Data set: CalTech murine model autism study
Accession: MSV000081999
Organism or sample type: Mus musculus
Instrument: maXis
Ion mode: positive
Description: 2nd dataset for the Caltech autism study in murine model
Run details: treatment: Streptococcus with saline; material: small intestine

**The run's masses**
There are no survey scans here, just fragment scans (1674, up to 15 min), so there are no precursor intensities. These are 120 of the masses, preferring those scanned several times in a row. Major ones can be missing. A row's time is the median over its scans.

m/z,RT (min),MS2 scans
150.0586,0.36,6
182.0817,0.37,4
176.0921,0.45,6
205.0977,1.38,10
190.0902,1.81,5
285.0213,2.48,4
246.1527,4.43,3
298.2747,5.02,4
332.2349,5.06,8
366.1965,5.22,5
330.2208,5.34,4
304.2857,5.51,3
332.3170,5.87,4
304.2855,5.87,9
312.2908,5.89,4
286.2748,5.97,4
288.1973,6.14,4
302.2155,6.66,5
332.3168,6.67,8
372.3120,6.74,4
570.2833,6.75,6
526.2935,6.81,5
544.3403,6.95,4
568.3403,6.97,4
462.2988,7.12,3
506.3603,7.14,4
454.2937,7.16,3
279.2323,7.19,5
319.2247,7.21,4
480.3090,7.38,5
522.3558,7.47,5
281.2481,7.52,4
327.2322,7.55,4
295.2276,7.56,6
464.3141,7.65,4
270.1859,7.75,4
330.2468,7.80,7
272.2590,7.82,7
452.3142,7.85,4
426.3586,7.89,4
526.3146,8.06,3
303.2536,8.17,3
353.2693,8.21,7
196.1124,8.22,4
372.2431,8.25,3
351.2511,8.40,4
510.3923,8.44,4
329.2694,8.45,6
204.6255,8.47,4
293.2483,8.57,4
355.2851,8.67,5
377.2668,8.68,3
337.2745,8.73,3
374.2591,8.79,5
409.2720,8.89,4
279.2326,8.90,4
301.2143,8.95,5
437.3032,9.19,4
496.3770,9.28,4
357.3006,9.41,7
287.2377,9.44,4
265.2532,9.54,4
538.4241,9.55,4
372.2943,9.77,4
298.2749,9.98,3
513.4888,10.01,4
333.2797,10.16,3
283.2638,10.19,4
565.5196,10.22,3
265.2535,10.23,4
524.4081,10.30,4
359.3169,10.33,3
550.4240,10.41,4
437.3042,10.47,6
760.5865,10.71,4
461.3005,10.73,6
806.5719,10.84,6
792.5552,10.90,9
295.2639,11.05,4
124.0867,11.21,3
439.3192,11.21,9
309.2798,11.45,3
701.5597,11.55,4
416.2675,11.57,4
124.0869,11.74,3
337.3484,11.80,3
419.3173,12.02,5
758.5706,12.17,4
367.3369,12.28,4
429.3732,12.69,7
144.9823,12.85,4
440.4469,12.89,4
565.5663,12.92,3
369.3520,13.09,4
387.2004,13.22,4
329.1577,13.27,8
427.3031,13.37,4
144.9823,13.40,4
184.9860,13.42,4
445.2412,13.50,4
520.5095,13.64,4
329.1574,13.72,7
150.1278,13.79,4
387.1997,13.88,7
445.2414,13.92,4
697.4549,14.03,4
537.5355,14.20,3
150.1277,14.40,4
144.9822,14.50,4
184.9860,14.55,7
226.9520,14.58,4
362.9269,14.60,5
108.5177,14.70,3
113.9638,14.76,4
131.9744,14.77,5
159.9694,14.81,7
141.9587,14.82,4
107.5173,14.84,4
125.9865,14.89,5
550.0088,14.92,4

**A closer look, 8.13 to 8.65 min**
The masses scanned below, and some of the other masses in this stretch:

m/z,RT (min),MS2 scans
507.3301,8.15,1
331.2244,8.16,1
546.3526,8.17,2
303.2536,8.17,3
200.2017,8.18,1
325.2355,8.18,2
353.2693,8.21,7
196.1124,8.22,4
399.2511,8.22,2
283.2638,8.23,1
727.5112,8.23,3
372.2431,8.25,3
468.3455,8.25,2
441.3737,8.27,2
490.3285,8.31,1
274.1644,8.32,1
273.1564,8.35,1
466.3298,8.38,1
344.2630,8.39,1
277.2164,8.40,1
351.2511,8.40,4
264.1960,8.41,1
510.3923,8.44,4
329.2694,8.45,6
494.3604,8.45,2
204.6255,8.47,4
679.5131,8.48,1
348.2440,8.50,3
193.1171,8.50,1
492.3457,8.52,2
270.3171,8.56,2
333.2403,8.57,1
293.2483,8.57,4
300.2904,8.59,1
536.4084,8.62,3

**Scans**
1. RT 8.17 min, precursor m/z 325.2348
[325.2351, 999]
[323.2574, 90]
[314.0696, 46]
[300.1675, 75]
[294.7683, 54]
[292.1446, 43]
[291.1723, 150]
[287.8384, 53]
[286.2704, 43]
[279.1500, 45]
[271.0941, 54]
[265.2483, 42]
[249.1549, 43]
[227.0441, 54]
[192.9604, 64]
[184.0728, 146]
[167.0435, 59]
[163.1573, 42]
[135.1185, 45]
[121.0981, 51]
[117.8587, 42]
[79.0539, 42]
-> Fragments with one fitting formula: 79.0539 C6H7+.

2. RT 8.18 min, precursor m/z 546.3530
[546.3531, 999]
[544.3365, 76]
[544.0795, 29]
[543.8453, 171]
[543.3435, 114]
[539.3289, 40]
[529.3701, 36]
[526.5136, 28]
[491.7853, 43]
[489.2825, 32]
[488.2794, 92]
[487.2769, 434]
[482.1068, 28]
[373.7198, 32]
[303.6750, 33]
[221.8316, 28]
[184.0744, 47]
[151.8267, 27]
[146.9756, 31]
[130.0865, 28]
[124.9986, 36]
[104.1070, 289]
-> The ion is C26H54NNaO7P+.

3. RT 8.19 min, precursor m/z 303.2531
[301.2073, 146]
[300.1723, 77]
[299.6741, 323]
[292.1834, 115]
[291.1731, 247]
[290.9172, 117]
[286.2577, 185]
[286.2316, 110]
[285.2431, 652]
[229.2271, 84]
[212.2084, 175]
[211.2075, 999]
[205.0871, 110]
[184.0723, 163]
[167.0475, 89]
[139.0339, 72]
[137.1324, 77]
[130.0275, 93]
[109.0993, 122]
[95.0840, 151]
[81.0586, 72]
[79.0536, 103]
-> The ion is C17H35O4+. Some main peaks are unassigned, so the spectrum may be mixed.

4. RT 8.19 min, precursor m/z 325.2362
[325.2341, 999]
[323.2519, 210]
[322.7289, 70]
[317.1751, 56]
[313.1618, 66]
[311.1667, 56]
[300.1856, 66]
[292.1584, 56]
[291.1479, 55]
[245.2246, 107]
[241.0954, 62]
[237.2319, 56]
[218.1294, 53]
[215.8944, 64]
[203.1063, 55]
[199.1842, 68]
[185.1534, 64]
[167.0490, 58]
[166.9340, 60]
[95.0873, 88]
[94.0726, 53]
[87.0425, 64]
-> The ion is C17H34NaO4+. Another ion of the same compound would help confirm this.

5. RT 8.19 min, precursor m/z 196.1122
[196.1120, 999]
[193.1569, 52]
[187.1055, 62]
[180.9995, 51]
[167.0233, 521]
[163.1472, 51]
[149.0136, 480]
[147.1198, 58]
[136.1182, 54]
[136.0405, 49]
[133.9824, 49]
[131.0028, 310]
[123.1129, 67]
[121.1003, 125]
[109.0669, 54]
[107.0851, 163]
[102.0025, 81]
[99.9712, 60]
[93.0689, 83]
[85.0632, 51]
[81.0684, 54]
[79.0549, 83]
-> Tentative composition C14H14N+. May be an in-source fragment. Some main peaks are unassigned, so the spectrum may be mixed.

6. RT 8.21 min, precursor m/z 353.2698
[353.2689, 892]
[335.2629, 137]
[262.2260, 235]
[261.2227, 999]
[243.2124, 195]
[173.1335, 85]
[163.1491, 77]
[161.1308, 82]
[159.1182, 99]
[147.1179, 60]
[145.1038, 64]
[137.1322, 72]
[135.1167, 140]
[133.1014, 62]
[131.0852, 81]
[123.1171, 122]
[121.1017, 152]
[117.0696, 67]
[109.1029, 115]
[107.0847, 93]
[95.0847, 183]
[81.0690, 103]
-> The ion is C21H37O4+. This scan alone may not settle the call.

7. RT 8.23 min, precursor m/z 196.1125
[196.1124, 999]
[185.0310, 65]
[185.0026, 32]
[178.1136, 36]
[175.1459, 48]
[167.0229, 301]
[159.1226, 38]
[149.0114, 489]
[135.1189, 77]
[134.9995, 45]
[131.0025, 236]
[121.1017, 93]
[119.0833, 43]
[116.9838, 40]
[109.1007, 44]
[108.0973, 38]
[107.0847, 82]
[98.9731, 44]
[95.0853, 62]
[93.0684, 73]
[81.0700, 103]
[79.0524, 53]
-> Tentative composition C14H14N+. May be an in-source fragment.

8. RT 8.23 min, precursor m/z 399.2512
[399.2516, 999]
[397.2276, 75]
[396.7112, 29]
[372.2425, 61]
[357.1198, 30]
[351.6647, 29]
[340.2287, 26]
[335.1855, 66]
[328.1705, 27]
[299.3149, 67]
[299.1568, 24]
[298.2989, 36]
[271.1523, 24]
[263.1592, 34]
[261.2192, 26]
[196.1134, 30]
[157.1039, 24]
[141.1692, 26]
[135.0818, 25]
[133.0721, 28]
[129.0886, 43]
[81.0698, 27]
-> Fragments with one fitting formula: 81.0698 C6H9+.

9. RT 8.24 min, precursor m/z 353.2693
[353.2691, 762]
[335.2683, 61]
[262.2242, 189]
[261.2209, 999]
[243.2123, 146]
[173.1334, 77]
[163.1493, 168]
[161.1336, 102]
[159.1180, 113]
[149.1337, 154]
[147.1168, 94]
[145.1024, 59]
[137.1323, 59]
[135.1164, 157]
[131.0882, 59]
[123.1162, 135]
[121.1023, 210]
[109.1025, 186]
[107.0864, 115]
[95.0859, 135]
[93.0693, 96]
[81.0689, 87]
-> Likely formula C21H36O4 ([M+H]+, ion C21H37O4+). This scan alone may not settle the call. Confidence 0.77.
Annotated peaks:
  353.2691 = C21H37O4+ precursor
  261.2209 = C18H29O+ loss of C3H8O3
  173.1334 = C13H17+
  147.1168 = C11H15+
  137.1323 = C10H17+
  135.1164 = C10H15+
  123.1162 = C9H15+
  107.0864 = C8H11+
  95.0859 = C7H11+
  93.0693 = C7H9+
  81.0689 = C6H9+

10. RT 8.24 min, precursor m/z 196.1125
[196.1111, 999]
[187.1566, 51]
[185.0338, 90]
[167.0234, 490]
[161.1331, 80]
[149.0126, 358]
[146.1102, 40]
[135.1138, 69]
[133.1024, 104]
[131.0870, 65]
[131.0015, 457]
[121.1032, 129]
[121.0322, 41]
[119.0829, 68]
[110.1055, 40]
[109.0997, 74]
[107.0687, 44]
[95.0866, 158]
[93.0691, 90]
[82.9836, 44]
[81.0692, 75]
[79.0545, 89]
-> Unknown.

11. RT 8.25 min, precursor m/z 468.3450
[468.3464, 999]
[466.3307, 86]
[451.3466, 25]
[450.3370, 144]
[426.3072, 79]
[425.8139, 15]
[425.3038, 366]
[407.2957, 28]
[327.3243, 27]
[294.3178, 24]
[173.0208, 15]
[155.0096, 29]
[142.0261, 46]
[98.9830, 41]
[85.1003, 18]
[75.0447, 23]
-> Likely the lipid LPE O-18:0 (C23H50NO6P, [M+H]+). This scan alone may not settle the call. Confidence 0.71.
Annotated peaks:
  468.3464 = C23H51NO6P+ precursor
  425.3038 = C21H46O6P+ loss of C2H5N
  173.0208 = C3H10O6P+
  155.0096 = C3H8O5P+
  142.0261 = C2H9NO4P+
  85.1003 = C6H13+
  75.0447 = C3H7O2+

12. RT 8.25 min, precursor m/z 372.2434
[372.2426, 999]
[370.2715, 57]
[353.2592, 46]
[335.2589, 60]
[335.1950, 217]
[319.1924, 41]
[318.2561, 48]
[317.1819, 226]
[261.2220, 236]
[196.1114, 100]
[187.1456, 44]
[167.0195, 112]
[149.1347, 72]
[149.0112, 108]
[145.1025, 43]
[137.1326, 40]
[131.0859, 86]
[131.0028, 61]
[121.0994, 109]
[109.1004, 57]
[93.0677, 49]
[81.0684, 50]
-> Fragments with one fitting formula: 137.1326 C10H17+, 131.0859 C10H11+.

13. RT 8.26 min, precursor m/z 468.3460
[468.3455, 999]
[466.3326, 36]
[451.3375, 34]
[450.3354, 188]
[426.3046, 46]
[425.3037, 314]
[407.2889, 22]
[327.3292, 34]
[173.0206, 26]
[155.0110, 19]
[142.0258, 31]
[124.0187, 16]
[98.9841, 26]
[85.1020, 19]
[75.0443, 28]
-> A weak lead: LPE O-18:0, C23H50NO6P, [M+H]+. Confidence 0.52.
Annotated peaks:
  468.3455 = C23H51NO6P+ precursor
  450.3354 = C23H49NO5P+ loss of H2O
  425.3037 = C21H46O6P+ loss of C2H5N
  173.0206 = C3H10O6P+
  155.0110 = C3H8O5P+
  142.0258 = C2H9NO4P+
  98.9841 = H4O4P+
  85.1020 = C6H13+
  75.0443 = C3H7O2+

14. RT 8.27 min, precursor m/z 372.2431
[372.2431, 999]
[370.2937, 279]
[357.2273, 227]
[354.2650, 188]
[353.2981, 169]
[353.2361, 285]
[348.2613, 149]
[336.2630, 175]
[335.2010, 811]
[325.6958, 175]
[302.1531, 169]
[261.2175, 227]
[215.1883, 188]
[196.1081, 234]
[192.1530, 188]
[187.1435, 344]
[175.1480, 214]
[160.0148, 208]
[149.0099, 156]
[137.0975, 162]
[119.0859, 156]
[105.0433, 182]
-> Fragments with one fitting formula: 119.0859 C9H11+.

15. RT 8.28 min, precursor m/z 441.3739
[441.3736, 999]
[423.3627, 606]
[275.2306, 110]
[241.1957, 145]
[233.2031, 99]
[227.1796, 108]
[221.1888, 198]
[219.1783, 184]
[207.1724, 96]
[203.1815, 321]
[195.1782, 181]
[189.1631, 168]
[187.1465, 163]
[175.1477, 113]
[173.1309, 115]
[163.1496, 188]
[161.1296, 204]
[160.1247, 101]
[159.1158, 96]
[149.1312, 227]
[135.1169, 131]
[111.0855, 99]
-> The ion is C30H49O2+.

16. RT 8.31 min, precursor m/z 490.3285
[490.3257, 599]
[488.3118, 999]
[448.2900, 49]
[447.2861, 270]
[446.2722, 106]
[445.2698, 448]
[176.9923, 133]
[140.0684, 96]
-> Elutes with scan 11, and the two masses fit one molecule, C23H50NO6P, as [M+H]+ there and [M+Na]+ here. So this ion is probably C23H50NNaO6P+.

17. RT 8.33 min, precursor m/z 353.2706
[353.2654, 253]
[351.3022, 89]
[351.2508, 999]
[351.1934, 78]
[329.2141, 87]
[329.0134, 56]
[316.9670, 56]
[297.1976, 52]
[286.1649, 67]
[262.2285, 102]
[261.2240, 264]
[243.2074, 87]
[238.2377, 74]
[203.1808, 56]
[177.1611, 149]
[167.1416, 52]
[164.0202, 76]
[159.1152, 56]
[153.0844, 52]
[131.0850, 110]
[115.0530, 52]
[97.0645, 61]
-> Tentative composition C21H37O4+. This scan alone may not settle the call.

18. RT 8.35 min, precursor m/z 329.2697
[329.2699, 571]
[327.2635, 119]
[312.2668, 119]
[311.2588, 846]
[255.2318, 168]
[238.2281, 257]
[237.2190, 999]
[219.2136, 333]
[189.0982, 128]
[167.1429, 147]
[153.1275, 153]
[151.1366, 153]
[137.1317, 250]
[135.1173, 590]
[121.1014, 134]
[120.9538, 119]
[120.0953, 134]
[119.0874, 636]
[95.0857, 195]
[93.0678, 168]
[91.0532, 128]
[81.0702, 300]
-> The ion is C19H37O4+.

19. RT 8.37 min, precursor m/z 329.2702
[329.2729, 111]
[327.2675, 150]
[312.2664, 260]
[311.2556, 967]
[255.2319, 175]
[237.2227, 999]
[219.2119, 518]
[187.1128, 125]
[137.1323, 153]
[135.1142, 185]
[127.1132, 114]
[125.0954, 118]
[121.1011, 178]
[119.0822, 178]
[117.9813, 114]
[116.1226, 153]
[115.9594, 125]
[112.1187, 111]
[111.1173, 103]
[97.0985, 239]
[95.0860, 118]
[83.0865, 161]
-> The ion is C19H37O4+.

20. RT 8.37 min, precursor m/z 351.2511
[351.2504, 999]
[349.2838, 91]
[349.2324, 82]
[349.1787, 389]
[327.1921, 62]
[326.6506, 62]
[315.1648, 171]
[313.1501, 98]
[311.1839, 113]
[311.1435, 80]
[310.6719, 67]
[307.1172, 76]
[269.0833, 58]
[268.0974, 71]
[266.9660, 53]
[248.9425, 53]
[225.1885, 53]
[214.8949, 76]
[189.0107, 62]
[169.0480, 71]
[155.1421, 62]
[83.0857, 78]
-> The ion is C19H36NaO4+. Another ion of the same compound would help confirm this.

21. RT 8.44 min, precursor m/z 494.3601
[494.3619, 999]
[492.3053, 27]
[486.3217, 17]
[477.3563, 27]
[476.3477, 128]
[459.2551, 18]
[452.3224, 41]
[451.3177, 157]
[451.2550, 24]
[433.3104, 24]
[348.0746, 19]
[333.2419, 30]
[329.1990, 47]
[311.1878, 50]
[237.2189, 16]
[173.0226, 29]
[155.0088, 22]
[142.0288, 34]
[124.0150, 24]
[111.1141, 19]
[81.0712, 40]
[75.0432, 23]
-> Ranked ion formulas (unconfirmed): C27H48N3O5+ 0.56. Top candidate: [M+H]+ of C27H47N3O5. Under C27H48N3O5+: assigned product ions: 476.3477 C27H46N3O4+, 451.3177 C25H43N2O5+, 333.2419 C21H33O3+, 155.0088 C5H3N2O4+, 124.0150 C4H2N3O2+, 75.0432 C3H7O2+. Losses from the precursor: H2O to 476.3477.

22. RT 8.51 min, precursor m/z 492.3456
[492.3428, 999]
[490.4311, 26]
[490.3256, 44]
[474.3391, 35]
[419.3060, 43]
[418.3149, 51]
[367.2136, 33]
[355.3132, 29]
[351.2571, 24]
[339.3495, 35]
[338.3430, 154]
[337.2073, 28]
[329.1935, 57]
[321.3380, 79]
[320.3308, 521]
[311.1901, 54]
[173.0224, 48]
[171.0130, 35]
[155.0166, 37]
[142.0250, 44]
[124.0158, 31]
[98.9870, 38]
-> A weak lead: LPE O-20:2, C25H50NO6P, [M+H]+. Confidence 0.58.
Annotated peaks:
  492.3428 = C25H51NO6P+ precursor
  338.3430 = C22H44NO+ loss of C3H7O5P
  320.3308 = C22H42N+ loss of C3H9O6P
  124.0158 = C2H7NO3P+

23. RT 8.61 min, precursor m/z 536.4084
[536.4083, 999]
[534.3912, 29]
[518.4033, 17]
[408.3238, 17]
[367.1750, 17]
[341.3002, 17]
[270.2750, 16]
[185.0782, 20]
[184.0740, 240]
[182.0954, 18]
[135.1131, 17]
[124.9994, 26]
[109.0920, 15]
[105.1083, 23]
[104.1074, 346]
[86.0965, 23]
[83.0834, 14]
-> Fragments with one fitting formula: 104.1074 C5H14NO+, 86.0965 C5H12N+.

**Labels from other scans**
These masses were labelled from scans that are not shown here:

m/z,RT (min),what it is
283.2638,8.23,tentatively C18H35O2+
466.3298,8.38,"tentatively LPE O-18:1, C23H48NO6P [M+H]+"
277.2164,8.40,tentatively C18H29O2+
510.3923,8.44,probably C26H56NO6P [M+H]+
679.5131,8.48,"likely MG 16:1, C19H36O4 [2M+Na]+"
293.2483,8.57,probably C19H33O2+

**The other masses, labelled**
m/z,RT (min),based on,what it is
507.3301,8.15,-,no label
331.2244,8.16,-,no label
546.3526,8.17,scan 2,probably C26H54NNaO7P+
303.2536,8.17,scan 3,probably C17H35O4+ (the spectrum may be mixed)
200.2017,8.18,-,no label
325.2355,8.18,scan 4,probably C17H34NaO4+
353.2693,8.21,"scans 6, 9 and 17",probably C21H36O4 [M+H]+
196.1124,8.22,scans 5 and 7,tentatively C14H14N+ (the spectrum may be mixed)
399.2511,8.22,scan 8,no label
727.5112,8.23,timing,probably [2M+Na]+ of the molecule that gives 353.2693 (C21H36O4)
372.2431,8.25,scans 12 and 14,no label
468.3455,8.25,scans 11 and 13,"likely LPE O-18:0, C23H50NO6P [M+H]+"
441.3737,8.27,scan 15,probably C30H49O2+
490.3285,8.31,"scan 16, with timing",probably [M+Na]+ of the molecule that gives 468.3455 (likely LPE O-18:0)
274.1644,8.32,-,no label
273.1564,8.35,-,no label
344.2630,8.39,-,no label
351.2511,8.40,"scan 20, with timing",probably [M+Na]+ of the molecule that gives 679.5131 (likely MG 16:1)
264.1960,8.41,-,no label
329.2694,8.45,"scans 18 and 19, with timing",probably [M+H]+ of the molecule that gives 679.5131 (likely MG 16:1)
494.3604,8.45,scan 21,no label
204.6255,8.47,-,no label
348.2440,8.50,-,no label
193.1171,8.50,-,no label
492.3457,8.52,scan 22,"tentatively LPE O-20:2, C25H50NO6P [M+H]+"
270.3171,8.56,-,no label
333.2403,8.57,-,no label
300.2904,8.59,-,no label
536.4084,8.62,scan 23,no label

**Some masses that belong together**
- At 8.21 min, 2 masses probably come from one molecule, C21H36O4: 353.2693 [M+H]+ and 727.5112 [2M+Na]+.
- At 8.25 min, 2 masses probably come from one molecule, likely LPE O-18:0 (C23H50NO6P): 468.3455 [M+H]+ and 490.3285 [M+Na]+.
- At 8.48 min, 3 masses probably come from one molecule, likely MG 16:1 (C19H36O4): 679.5131 [2M+Na]+, 329.2694 [M+H]+ and 351.2511 [M+Na]+.